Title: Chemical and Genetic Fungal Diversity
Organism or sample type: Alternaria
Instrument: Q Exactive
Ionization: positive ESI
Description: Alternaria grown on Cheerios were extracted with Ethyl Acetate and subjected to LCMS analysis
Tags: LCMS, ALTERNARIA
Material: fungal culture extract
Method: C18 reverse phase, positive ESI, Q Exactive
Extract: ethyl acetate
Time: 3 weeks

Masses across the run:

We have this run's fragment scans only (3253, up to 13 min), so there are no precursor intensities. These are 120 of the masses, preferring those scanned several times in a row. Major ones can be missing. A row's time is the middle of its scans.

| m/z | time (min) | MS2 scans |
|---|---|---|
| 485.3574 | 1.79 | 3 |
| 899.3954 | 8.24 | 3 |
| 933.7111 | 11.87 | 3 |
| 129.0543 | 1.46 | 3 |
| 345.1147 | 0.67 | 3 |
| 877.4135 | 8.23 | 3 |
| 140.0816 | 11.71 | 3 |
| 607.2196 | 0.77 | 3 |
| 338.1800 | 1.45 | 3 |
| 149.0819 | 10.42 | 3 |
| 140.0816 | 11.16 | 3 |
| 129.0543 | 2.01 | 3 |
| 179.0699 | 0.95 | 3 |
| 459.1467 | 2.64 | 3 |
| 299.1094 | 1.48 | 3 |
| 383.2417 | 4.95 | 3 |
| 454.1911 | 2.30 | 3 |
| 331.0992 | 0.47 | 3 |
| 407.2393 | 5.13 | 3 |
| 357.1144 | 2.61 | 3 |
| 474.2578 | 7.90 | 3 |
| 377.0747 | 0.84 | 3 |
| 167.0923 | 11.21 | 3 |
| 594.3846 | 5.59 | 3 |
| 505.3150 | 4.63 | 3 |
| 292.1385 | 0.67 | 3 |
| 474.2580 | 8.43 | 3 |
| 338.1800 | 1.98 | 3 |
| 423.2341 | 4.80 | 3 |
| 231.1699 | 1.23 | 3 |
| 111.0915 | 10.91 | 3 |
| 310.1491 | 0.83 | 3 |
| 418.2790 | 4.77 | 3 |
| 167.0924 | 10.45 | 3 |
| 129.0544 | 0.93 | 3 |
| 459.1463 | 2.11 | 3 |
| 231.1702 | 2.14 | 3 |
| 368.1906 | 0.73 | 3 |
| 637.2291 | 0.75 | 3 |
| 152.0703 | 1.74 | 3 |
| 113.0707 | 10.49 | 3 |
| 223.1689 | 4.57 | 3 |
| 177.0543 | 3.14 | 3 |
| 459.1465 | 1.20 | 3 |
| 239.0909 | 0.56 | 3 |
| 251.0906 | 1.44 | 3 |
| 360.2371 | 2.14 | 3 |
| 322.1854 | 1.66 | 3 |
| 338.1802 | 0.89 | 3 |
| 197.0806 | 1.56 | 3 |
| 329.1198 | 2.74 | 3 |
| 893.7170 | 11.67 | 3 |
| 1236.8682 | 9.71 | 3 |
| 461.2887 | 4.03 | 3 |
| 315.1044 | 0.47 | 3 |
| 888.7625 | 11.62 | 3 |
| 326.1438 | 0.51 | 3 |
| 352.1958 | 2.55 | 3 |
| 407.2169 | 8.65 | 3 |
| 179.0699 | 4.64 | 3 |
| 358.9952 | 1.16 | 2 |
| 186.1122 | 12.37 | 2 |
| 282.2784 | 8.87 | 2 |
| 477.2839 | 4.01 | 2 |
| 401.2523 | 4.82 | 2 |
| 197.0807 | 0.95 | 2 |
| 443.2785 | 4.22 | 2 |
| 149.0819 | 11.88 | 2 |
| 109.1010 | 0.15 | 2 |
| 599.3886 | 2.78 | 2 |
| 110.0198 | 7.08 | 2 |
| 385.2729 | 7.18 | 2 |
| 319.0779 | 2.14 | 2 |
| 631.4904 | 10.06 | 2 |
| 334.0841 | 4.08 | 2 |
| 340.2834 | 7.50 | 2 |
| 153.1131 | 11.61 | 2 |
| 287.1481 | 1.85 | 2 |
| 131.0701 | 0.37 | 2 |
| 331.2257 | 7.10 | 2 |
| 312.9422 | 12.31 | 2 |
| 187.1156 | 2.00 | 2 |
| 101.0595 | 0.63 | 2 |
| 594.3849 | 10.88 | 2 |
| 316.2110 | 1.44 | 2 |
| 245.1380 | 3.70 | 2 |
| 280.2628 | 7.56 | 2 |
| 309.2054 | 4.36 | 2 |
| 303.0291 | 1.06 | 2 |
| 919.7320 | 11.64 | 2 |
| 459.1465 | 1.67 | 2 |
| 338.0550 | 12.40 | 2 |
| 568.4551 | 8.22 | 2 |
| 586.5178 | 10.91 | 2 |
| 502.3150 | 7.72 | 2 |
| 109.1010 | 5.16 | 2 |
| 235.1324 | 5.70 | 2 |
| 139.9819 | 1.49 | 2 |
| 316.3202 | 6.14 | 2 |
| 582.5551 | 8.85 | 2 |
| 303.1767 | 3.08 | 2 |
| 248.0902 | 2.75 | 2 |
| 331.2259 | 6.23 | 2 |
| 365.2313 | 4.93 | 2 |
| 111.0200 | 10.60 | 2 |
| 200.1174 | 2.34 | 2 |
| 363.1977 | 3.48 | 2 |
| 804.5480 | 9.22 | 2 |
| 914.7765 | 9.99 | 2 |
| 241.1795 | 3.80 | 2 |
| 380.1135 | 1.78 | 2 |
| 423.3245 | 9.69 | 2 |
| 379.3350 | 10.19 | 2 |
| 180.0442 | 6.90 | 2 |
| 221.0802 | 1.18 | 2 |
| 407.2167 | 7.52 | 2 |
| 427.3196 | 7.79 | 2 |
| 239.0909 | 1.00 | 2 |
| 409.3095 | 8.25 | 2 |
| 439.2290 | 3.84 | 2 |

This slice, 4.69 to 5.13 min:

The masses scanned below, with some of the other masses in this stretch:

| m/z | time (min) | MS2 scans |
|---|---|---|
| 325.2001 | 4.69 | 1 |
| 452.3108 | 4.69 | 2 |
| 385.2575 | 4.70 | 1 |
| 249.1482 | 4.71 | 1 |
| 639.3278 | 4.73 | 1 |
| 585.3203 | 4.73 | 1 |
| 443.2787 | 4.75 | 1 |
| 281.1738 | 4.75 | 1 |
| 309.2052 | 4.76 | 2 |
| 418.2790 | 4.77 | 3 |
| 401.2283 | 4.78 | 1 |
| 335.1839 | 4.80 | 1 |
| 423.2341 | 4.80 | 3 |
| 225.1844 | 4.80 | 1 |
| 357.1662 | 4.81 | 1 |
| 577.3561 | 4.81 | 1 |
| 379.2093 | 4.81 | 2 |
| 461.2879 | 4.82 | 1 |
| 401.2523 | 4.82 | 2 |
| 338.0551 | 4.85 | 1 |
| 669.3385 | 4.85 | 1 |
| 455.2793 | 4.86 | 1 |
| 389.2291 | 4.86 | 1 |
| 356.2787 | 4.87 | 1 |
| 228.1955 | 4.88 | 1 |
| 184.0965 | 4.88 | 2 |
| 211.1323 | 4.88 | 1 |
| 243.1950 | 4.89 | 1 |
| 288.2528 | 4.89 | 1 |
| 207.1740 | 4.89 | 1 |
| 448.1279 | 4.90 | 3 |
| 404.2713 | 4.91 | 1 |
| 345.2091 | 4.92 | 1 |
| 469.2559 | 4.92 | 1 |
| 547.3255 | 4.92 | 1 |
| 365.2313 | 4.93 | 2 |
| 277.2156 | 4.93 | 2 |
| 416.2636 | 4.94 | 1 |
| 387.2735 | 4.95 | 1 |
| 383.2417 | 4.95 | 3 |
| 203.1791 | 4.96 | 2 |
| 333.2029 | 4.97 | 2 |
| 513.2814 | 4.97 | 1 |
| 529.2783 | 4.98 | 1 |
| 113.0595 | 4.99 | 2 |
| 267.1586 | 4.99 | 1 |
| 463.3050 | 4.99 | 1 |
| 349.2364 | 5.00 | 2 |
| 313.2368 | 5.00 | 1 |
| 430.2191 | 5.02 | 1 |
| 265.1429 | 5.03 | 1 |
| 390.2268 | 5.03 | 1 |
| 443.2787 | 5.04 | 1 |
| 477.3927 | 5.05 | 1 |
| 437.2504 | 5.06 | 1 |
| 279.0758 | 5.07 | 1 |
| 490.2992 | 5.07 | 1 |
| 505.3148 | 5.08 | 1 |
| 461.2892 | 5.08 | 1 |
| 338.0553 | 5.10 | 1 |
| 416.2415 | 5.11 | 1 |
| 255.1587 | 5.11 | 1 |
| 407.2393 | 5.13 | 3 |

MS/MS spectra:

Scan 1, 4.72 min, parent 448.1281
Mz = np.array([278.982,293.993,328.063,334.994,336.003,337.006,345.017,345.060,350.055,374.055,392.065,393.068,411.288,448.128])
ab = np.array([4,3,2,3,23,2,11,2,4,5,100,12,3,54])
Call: Likely metal adduct ion. Confidence 0.50.

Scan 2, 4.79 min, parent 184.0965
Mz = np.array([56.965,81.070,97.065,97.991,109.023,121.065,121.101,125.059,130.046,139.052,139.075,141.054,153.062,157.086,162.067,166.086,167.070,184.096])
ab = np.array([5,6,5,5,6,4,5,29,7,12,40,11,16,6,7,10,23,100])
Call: Ion C9H14NO3+, likely [M+H]+ of C9H13NO3; structure open. Confidence 0.89.
Peak formulas, by exact mass: 81.070: C6H9+; 97.065: C6H9O+ (C3H5NO2 lost); 121.065: C8H9O+ (CH5NO2 lost); 125.059: C7H9O2+ (C2H5NO lost); 139.075: C8H11O2+ (CH3NO lost); 141.054: C7H9O3+ (C2H5N lost); 157.086: C8H13O3+ (HCN lost); 166.086: C9H12NO2+ (H2O lost); 167.070: C9H11O3+ (NH3 lost); 184.096: C9H14NO3+ (precursor)
Possible structures for C9H13NO3 [M+H]+ (probability): 3-Aipta, CC(=O)C1=C(O)C(C(C)C)NC1=O (0.19); none of these (0.81)

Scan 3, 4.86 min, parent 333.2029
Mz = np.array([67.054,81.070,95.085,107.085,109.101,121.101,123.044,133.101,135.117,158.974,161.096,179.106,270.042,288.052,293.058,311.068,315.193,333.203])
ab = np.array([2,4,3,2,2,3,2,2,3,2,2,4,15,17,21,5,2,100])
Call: Ion C18H30NaO4+, likely [M+Na]+ of C18H30O4; structure open.

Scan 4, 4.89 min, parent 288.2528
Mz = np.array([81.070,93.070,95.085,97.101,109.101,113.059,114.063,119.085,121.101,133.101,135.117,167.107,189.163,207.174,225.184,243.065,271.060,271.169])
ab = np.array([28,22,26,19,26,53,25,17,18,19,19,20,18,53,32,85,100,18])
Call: Best ion formula, uncertain: C16H34NO3+. This spectrum alone may not be enough to confirm it. Confidence 0.58.
Peak formulas, by exact mass: 81.070: C6H9+; 93.070: C7H9+; 95.085: C7H11+; 97.101: C7H13+; 109.101: C8H13+; 113.059: C6H9O2+; 119.085: C9H11+; 133.101: C10H13+; 135.117: C10H15+; 189.163: C14H21+; 207.174: C14H23O+; 225.184: C14H25O2+

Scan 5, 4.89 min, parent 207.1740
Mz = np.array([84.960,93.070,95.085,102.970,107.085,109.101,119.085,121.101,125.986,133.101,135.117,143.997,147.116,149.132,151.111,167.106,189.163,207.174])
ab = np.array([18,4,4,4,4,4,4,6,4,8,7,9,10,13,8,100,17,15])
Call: Ion C14H23O+, likely [M+H]+ of C14H22O; structure open. Some main peaks are unassigned, so the spectrum may be mixed.

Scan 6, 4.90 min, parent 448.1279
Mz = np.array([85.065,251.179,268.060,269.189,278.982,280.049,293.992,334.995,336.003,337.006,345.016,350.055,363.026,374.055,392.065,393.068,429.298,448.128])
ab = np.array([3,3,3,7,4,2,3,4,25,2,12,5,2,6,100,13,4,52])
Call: Likely metal adduct ion. Confidence 0.50.

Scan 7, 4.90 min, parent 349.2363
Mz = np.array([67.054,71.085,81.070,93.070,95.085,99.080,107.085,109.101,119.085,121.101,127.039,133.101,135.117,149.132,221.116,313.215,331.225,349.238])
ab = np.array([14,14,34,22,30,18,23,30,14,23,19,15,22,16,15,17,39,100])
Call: Ion formula C21H33O4+; adduct and structure open. This scan alone may not settle the call. Confidence 0.97.
Peak formulas, by exact mass: 67.054: C5H7+; 71.085: C5H11+; 81.070: C6H9+; 93.070: C7H9+; 95.085: C7H11+; 99.080: C6H11O+; 107.085: C8H11+; 109.101: C8H13+; 119.085: C9H11+; 127.039: C6H7O3+; 133.101: C10H13+; 135.117: C10H15+; 149.132: C11H17+; 221.116: C13H17O3+; 313.215: C21H29O2+ (2 H2O lost); 331.225: C21H31O3+ (H2O lost); 349.238: C21H33O4+ (precursor)

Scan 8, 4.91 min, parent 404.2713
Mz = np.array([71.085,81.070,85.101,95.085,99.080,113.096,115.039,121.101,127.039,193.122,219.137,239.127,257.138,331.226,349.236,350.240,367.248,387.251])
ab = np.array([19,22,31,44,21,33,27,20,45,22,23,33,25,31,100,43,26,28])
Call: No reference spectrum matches. Formula: undetermined. Low-mass fragments fit 127.039 C6H7O3+, 115.039 C5H7O3+, 113.096 C7H13O+, 99.080 C6H11O+, 95.085 C7H11+, 85.101 C6H13+, 81.070 C6H9+, 71.085 C5H11+.

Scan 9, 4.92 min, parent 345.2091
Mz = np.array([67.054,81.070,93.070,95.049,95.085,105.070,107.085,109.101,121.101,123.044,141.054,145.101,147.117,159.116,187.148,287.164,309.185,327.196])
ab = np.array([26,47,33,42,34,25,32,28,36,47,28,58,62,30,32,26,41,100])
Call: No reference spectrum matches. Formula: undetermined. Low-mass fragments fit 159.116 C12H15+, 147.117 C11H15+, 145.101 C11H13+, 141.054 C7H9O3+, 123.044 C7H7O2+, 109.101 C8H13+, 107.085 C8H11+, 105.070 C8H9+, 95.085 C7H11+, 95.049 C6H7O+, 93.070 C7H9+, 81.070 C6H9+, 67.054 C5H7+.

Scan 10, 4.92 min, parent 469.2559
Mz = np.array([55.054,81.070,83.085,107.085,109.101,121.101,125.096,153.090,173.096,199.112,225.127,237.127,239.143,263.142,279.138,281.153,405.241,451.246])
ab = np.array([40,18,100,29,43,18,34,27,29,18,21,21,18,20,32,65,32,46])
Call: Best ion formula, uncertain: C28H37O6+. This scan alone may not settle the call. Confidence 0.65.
Peak formulas, by exact mass: 55.054: C4H7+; 81.070: C6H9+; 83.085: C6H11+; 107.085: C8H11+; 109.101: C8H13+; 125.096: C8H13O+; 153.090: C9H13O2+; 173.096: C12H13O+; 199.112: C14H15O+; 225.127: C16H17O+; 237.127: C17H17O+; 239.143: C17H19O+; 263.142: C19H19O+; 279.138: C19H19O2+; 281.153: C19H21O2+; 405.241: C27H33O3+ (CH2O2 + H2O lost); 451.246: C28H35O5+ (H2O lost)

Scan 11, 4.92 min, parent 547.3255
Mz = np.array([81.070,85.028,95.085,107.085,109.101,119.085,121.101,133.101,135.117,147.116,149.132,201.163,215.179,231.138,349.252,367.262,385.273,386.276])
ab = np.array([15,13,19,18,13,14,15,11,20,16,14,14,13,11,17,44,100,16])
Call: Ion C31H47O8+, likely [M+H]+ of C31H46O8; structure open. Confidence 0.85.
Peak formulas, by exact mass: 81.070: C6H9+; 85.028: C4H5O2+; 95.085: C7H11+; 107.085: C8H11+; 109.101: C8H13+; 119.085: C9H11+; 133.101: C10H13+; 135.117: C10H15+; 147.116: C11H15+; 149.132: C11H17+; 201.163: C15H21+; 215.179: C16H23+; 231.138: C15H19O2+; 349.252: C25H33O+; 367.262: C25H35O2+; 385.273: C25H37O3+

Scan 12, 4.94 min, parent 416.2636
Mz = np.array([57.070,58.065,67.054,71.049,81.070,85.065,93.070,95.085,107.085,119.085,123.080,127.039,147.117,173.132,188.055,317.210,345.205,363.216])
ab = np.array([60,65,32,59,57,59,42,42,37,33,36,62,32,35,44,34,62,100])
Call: Best ion formula, uncertain: C21H38NO7+. Confidence 0.59.
Peak formulas, by exact mass: 57.070: C4H9+; 67.054: C5H7+; 71.049: C4H7O+; 81.070: C6H9+; 85.065: C5H9O+; 93.070: C7H9+; 95.085: C7H11+; 107.085: C8H11+; 119.085: C9H11+; 123.080: C8H11O+; 127.039: C6H7O3+; 147.117: C11H15+; 173.132: C13H17+; 188.055: C7H10NO5+; 317.210: C20H29O3+; 345.205: C21H29O4+; 363.216: C21H31O5+ (2 H2O + NH3 lost)

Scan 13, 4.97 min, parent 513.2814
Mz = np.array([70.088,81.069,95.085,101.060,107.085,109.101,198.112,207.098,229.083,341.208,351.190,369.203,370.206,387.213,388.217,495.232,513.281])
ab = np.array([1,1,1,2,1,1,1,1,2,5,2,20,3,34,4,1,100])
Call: Ion C28H42NaO7+, likely [M+Na]+ of C28H42O7; structure open. Confidence 0.77.
Peak formulas, by exact mass: 101.060: C5H9O2+; 229.083: C12H14NaO3+; 341.208: C20H30NaO3+; 369.203: C21H30NaO4+; 387.213: C21H32NaO5+; 513.281: C28H42NaO7+ (precursor)

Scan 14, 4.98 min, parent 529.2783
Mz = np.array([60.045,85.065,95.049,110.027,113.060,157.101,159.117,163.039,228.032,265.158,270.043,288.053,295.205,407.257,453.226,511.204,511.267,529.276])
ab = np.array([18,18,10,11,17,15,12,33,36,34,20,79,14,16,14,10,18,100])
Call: Best ion formula, uncertain: C30H41O8+. Confidence 0.81.
Peak formulas, by exact mass: 85.065: C5H9O+; 95.049: C6H7O+; 113.060: C6H9O2+; 157.101: C12H13+; 159.117: C12H15+; 163.039: C9H7O3+; 265.158: C19H21O+; 295.205: C21H27O+; 407.257: C27H35O3+; 453.226: C27H33O6+ (C3H8O2 lost); 511.267: C30H39O7+ (H2O lost); 529.276: C30H41O8+ (precursor)

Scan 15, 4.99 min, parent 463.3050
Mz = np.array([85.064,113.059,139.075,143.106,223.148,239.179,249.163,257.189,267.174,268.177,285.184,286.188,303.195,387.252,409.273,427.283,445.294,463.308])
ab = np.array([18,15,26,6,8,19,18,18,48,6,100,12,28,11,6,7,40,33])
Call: Ion C27H43O6+, likely [M+H]+ of C27H42O6; structure open. Confidence 0.87.
Peak formulas, by exact mass: 113.059: C6H9O2+; 139.075: C8H11O2+; 143.106: C8H15O2+; 223.148: C17H19+; 239.179: C18H23+; 249.163: C19H21+; 257.189: C18H25O+; 285.184: C19H25O2+; 303.195: C19H27O3+; 387.252: C24H35O4+ (C3H8O2 lost); 409.273: C27H37O3+ (3 H2O lost); 427.283: C27H39O4+ (2 H2O lost); 445.294: C27H41O5+ (H2O lost); 463.308: C27H43O6+ (precursor)

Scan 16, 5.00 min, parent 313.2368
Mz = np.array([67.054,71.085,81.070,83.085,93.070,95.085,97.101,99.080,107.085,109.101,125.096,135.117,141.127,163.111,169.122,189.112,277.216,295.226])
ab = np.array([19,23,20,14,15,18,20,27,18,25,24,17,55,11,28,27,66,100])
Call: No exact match. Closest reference: FA 18:2;O3 ([M+H-H2O]+ 311.2217), shifted by +2.0157 (+H2). That gives C18H33O4+. Treat the relationship as a lead only.
Peak formulas, by exact mass: 67.054: C5H7+; 71.085: C5H11+; 81.070: C6H9+; 83.085: C6H11+; 93.070: C7H9+; 95.085: C7H11+; 97.101: C7H13+; 99.080: C6H11O+; 107.085: C8H11+; 109.101: C8H13+; 125.096: C8H13O+; 135.117: C10H15+; 163.111: C11H15O+; 277.216: C18H29O2+ (2 H2O lost); 295.226: C18H31O3+ (H2O lost)

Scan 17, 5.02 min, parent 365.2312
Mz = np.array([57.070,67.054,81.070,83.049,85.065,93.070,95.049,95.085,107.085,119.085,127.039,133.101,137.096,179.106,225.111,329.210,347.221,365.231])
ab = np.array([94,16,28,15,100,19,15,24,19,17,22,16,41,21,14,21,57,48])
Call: Ion formula C21H33O5+; adduct and structure open. Confidence 1.00.
Peak formulas, by exact mass: 57.070: C4H9+; 67.054: C5H7+; 81.070: C6H9+; 83.049: C5H7O+; 85.065: C5H9O+; 93.070: C7H9+; 95.049: C6H7O+; 95.085: C7H11+; 107.085: C8H11+; 119.085: C9H11+; 127.039: C6H7O3+; 133.101: C10H13+; 137.096: C9H13O+; 179.106: C11H15O2+; 225.111: C12H17O4+; 329.210: C21H29O3+ (2 H2O lost); 347.221: C21H31O4+ (H2O lost); 365.231: C21H33O5+ (precursor)

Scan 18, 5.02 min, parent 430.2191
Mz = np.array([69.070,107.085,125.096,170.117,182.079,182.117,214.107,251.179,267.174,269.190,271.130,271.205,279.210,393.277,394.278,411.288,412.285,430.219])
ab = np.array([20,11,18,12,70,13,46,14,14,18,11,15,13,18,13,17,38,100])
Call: Tentatively Berkedrimane B, CC(=O)NC(C(=O)OC1CCC(C)(C)C2CC=C3C(=O)OCC3(O)C12C)C(C)C or a related isomer (C22H33NO6, [M+Na]+). Confidence 0.55.
Peak formulas, by exact mass: 69.070: C5H9+; 107.085: C8H11+; 125.096: C8H13O+; 170.117: C9H16NO2+; 182.079: C7H13NNaO3+; 182.117: C10H16NO2+; 214.107: C10H16NO4+; 251.179: C19H23+; 267.174: C19H23O+; 269.190: C19H25O+; 271.130: C15H20NaO3+; 271.205: C19H27O+; 279.210: C21H27+; 430.219: C22H33NNaO6+ (precursor)
Possible structures for C22H33NO6 [M+Na]+ (probability): Berkedrimane B, CC(=O)NC(C(=O)OC1CCC(C)(C)C2CC=C3C(=O)OCC3(O)C12C)C(C)C (0.19); Minioluteumide E, CC(=O)NC(C(=O)OC1CC2C(C)(C)CCC(O)C2(C)C2=C1C(=O)OC2)C(C)C (0.04); Minioluteumide D, CC(=O)NC(C(=O)OC1CCC(C)(C)C2CC(O)C3=C(COC3=O)C12C)C(C)C (0.03); none of these (0.74)

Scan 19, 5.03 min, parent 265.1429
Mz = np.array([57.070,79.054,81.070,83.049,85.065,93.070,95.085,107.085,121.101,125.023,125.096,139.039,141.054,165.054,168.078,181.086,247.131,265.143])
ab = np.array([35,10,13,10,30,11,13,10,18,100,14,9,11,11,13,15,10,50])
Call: Ion formula C15H21O4+; adduct and structure open. Confidence 0.99.
Peak formulas, by exact mass: 57.070: C4H9+; 79.054: C6H7+; 81.070: C6H9+; 83.049: C5H7O+; 85.065: C5H9O+; 93.070: C7H9+; 95.085: C7H11+; 107.085: C8H11+; 125.023: C6H5O3+; 125.096: C8H13O+; 139.039: C7H7O3+; 141.054: C7H9O3+; 165.054: C9H9O3+; 168.078: C9H12O3+•; 181.086: C10H13O3+ (C5H8O lost); 265.143: C15H21O4+ (precursor)

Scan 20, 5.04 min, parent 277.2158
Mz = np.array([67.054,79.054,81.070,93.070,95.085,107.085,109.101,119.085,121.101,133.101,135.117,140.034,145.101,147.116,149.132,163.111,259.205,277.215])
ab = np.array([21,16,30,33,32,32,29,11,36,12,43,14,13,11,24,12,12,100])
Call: Ion formula C18H29O2+; adduct and structure open. Confidence 1.00.
Peak formulas, by exact mass: 67.054: C5H7+; 79.054: C6H7+; 81.070: C6H9+; 93.070: C7H9+; 95.085: C7H11+; 107.085: C8H11+; 109.101: C8H13+; 119.085: C9H11+; 133.101: C10H13+; 135.117: C10H15+; 145.101: C11H13+; 147.116: C11H15+; 149.132: C11H17+; 163.111: C11H15O+; 259.205: C18H27O+ (H2O lost); 277.215: C18H29O2+ (precursor)

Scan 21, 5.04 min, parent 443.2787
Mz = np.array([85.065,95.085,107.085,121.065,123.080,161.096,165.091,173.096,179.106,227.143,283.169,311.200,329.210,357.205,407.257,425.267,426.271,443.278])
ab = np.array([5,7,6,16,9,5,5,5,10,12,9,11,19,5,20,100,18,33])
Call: Ion formula C27H39O5+; adduct and structure open. Confidence 1.00.
Peak formulas, by exact mass: 85.065: C5H9O+; 95.085: C7H11+; 107.085: C8H11+; 121.065: C8H9O+; 123.080: C8H11O+; 161.096: C11H13O+; 165.091: C10H13O2+; 173.096: C12H13O+; 179.106: C11H15O2+; 227.143: C16H19O+; 283.169: C19H23O2+; 311.200: C21H27O2+; 329.210: C21H29O3+; 357.205: C22H29O4+ (C5H10O lost); 407.257: C27H35O3+ (2 H2O lost); 425.267: C27H37O4+ (H2O lost); 443.278: C27H39O5+ (precursor)

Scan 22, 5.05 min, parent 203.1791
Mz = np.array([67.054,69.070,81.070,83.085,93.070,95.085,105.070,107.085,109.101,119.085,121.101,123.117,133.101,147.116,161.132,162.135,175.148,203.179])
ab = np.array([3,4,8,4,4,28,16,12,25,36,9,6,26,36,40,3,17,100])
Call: Ion formula C15H23+; adduct and structure open. Confidence 1.00.
Peak formulas, by exact mass: 67.054: C5H7+; 69.070: C5H9+; 81.070: C6H9+; 83.085: C6H11+; 93.070: C7H9+; 95.085: C7H11+; 105.070: C8H9+ (C7H14 lost); 107.085: C8H11+ (C7H12 lost); 109.101: C8H13+ (C7H10 lost); 119.085: C9H11+ (C6H12 lost); 123.117: C9H15+ (C6H8 lost); 133.101: C10H13+ (C5H10 lost); 147.116: C11H15+ (C4H8 lost); 161.132: C12H17+ (C3H6 lost); 175.148: C13H19+ (C2H4 lost); 203.179: C15H23+ (precursor)

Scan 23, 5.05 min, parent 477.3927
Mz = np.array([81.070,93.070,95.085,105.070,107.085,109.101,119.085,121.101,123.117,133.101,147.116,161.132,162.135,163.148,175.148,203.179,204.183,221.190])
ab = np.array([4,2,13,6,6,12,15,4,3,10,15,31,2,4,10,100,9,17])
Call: Ion formula C30H53O4+; adduct and structure open. Confidence 0.99.
Peak formulas, by exact mass: 81.070: C6H9+; 95.085: C7H11+; 105.070: C8H9+; 107.085: C8H11+; 109.101: C8H13+; 119.085: C9H11+; 133.101: C10H13+; 147.116: C11H15+; 161.132: C12H17+; 175.148: C13H19+; 203.179: C15H23+; 221.190: C15H25O+

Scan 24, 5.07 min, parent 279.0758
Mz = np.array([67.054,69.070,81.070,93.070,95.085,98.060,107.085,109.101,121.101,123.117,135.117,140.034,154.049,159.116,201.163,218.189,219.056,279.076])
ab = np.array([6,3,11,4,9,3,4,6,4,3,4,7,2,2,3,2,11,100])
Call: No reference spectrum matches. Formula: undetermined. Low-mass fragments fit 159.116 C12H15+, 154.049 C7H8NO3+, 140.034 C6H6NO3+, 98.060 C5H8NO+, 95.085 C7H11+, 93.070 C7H9+, 81.070 C6H9+, 69.070 C5H9+, 67.054 C5H7+.

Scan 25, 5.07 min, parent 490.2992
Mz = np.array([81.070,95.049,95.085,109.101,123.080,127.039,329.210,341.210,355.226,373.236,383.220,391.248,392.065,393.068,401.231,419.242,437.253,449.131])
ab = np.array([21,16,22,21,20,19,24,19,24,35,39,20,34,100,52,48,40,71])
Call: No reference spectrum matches. Formula: undetermined. Low-mass fragments fit 127.039 C6H7O3+, 123.080 C8H11O+, 109.101 C8H13+, 95.085 C7H11+, 95.049 C6H7O+, 81.070 C6H9+.

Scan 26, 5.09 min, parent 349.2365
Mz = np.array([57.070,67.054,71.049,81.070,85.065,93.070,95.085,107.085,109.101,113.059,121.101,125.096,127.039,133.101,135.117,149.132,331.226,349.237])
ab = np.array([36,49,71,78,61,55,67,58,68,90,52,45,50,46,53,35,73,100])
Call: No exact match. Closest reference: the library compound, CC1CCC2(CO)C(C(=O)O)=CCCC2C1(C)CCC(CO)CCO ([M+H-2H2O]+ 319.2268), shifted by +30.0106 (+CH2O). That gives C21H33O4+. The link is tentative.
Peak formulas, by exact mass: 67.054: C5H7+; 71.049: C4H7O+; 81.070: C6H9+; 85.065: C5H9O+; 93.070: C7H9+; 95.085: C7H11+; 107.085: C8H11+; 109.101: C8H13+; 113.059: C6H9O2+; 125.096: C8H13O+; 133.101: C10H13+; 135.117: C10H15+; 149.132: C11H17+; 331.226: C21H31O3+ (H2O lost); 349.237: C21H33O4+ (precursor)

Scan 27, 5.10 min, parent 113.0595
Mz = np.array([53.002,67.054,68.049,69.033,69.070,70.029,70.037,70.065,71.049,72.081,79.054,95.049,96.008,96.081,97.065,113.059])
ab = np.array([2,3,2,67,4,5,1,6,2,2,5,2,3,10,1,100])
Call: Ion formula C6H9O2+; adduct and structure open. Confidence 1.00.
Peak formulas, by exact mass: 67.054: C5H7+ (CH2O2 lost); 69.033: C4H5O+ (C2H4O lost); 69.070: C5H9+ (CO2 lost); 113.059: C6H9O2+ (precursor)
Possible structures for C6H10O3 [M+H-H2O]+ (probability): (Hydroxyethyl)methacrylate, C=C(C)C(=O)OCCO (0.39); none of these (0.61)

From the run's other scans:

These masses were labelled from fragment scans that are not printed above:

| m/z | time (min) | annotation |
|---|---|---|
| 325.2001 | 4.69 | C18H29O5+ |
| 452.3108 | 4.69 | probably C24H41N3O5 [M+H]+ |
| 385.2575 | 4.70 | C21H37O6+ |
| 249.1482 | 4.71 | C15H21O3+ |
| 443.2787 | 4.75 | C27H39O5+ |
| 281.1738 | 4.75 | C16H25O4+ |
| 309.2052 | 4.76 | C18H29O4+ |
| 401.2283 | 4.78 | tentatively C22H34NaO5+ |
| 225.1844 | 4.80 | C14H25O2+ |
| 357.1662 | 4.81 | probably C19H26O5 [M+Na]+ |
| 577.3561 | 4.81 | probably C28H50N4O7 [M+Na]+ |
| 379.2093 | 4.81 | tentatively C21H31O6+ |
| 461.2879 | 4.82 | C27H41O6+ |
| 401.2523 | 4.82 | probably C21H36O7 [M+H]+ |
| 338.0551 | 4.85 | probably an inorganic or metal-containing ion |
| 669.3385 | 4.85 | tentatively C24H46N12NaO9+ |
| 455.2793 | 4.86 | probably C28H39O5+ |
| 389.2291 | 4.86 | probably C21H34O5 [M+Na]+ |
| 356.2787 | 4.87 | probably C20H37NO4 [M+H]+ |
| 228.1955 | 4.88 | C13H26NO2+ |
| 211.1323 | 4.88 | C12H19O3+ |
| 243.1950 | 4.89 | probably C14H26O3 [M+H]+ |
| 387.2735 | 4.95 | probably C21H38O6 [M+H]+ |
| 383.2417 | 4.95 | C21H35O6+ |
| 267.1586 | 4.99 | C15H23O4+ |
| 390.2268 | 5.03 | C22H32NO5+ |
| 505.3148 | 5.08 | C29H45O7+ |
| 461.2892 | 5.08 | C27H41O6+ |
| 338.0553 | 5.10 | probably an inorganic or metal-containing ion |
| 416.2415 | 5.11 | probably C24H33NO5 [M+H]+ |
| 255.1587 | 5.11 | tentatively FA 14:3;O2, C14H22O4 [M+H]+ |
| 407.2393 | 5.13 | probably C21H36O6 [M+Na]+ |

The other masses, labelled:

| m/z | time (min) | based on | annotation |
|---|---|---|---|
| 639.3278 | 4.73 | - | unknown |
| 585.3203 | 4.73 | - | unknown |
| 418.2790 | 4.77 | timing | probably [M+NH4]+ of the molecule that gives 401.2523 (C21H36O7) |
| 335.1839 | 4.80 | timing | probably [M+H]+ of the molecule that gives 357.1662 (C19H26O5) |
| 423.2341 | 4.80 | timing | probably [M+Na]+ of the molecule that gives 401.2523 (C21H36O7) |
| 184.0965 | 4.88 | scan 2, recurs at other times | probably C9H13NO3 [M+H]+ (perhaps background, or a peak's tail) |
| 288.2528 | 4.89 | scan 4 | tentatively C16H34NO3+ |
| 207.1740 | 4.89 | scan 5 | probably C14H22O [M+H]+ (the spectrum may be mixed) |
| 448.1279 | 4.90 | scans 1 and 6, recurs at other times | probably a metal adduct ion (perhaps background, or a peak's tail) |
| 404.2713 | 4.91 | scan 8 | unknown |
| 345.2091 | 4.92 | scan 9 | unknown |
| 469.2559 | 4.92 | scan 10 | tentatively C28H37O6+ |
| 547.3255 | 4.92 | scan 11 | probably C31H46O8 [M+H]+ |
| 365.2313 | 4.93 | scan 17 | C21H33O5+ |
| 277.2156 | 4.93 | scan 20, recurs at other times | C18H29O2+ (perhaps background, or a peak's tail) |
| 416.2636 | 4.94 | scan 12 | tentatively C21H38NO7+ |
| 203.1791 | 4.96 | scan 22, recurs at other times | C15H23+ (perhaps background, or a peak's tail) |
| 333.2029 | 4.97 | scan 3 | probably C18H30O4 [M+Na]+ |
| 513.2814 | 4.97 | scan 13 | probably C28H42O7 [M+Na]+ |
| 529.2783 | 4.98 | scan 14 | tentatively C30H41O8+ |
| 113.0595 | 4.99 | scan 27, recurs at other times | C6H9O2+ (perhaps background, or a peak's tail) |
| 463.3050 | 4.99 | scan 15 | probably C27H42O6 [M+H]+ |
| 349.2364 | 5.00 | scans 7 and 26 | probably C21H33O4+ |
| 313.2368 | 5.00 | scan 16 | C18H33O4+ |
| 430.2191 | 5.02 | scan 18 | tentatively Berkedrimane B or an isomer, C22H33NO6 [M+Na]+ |
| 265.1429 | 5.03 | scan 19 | C15H21O4+ |
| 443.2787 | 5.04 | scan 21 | C27H39O5+ |
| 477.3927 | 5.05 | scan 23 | C30H53O4+ |
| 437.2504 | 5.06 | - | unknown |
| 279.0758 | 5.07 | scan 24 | unknown |
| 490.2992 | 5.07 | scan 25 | unknown |

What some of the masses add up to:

- At 4.81 min, 2 masses probably come from one molecule, C19H26O5: 357.1662 [M+Na]+ and 335.1839 [M+H]+.
- At 4.82 min, 3 masses probably come from one molecule, C21H36O7: 401.2523 [M+H]+, 423.2341 [M+Na]+ and 418.2790 [M+NH4]+.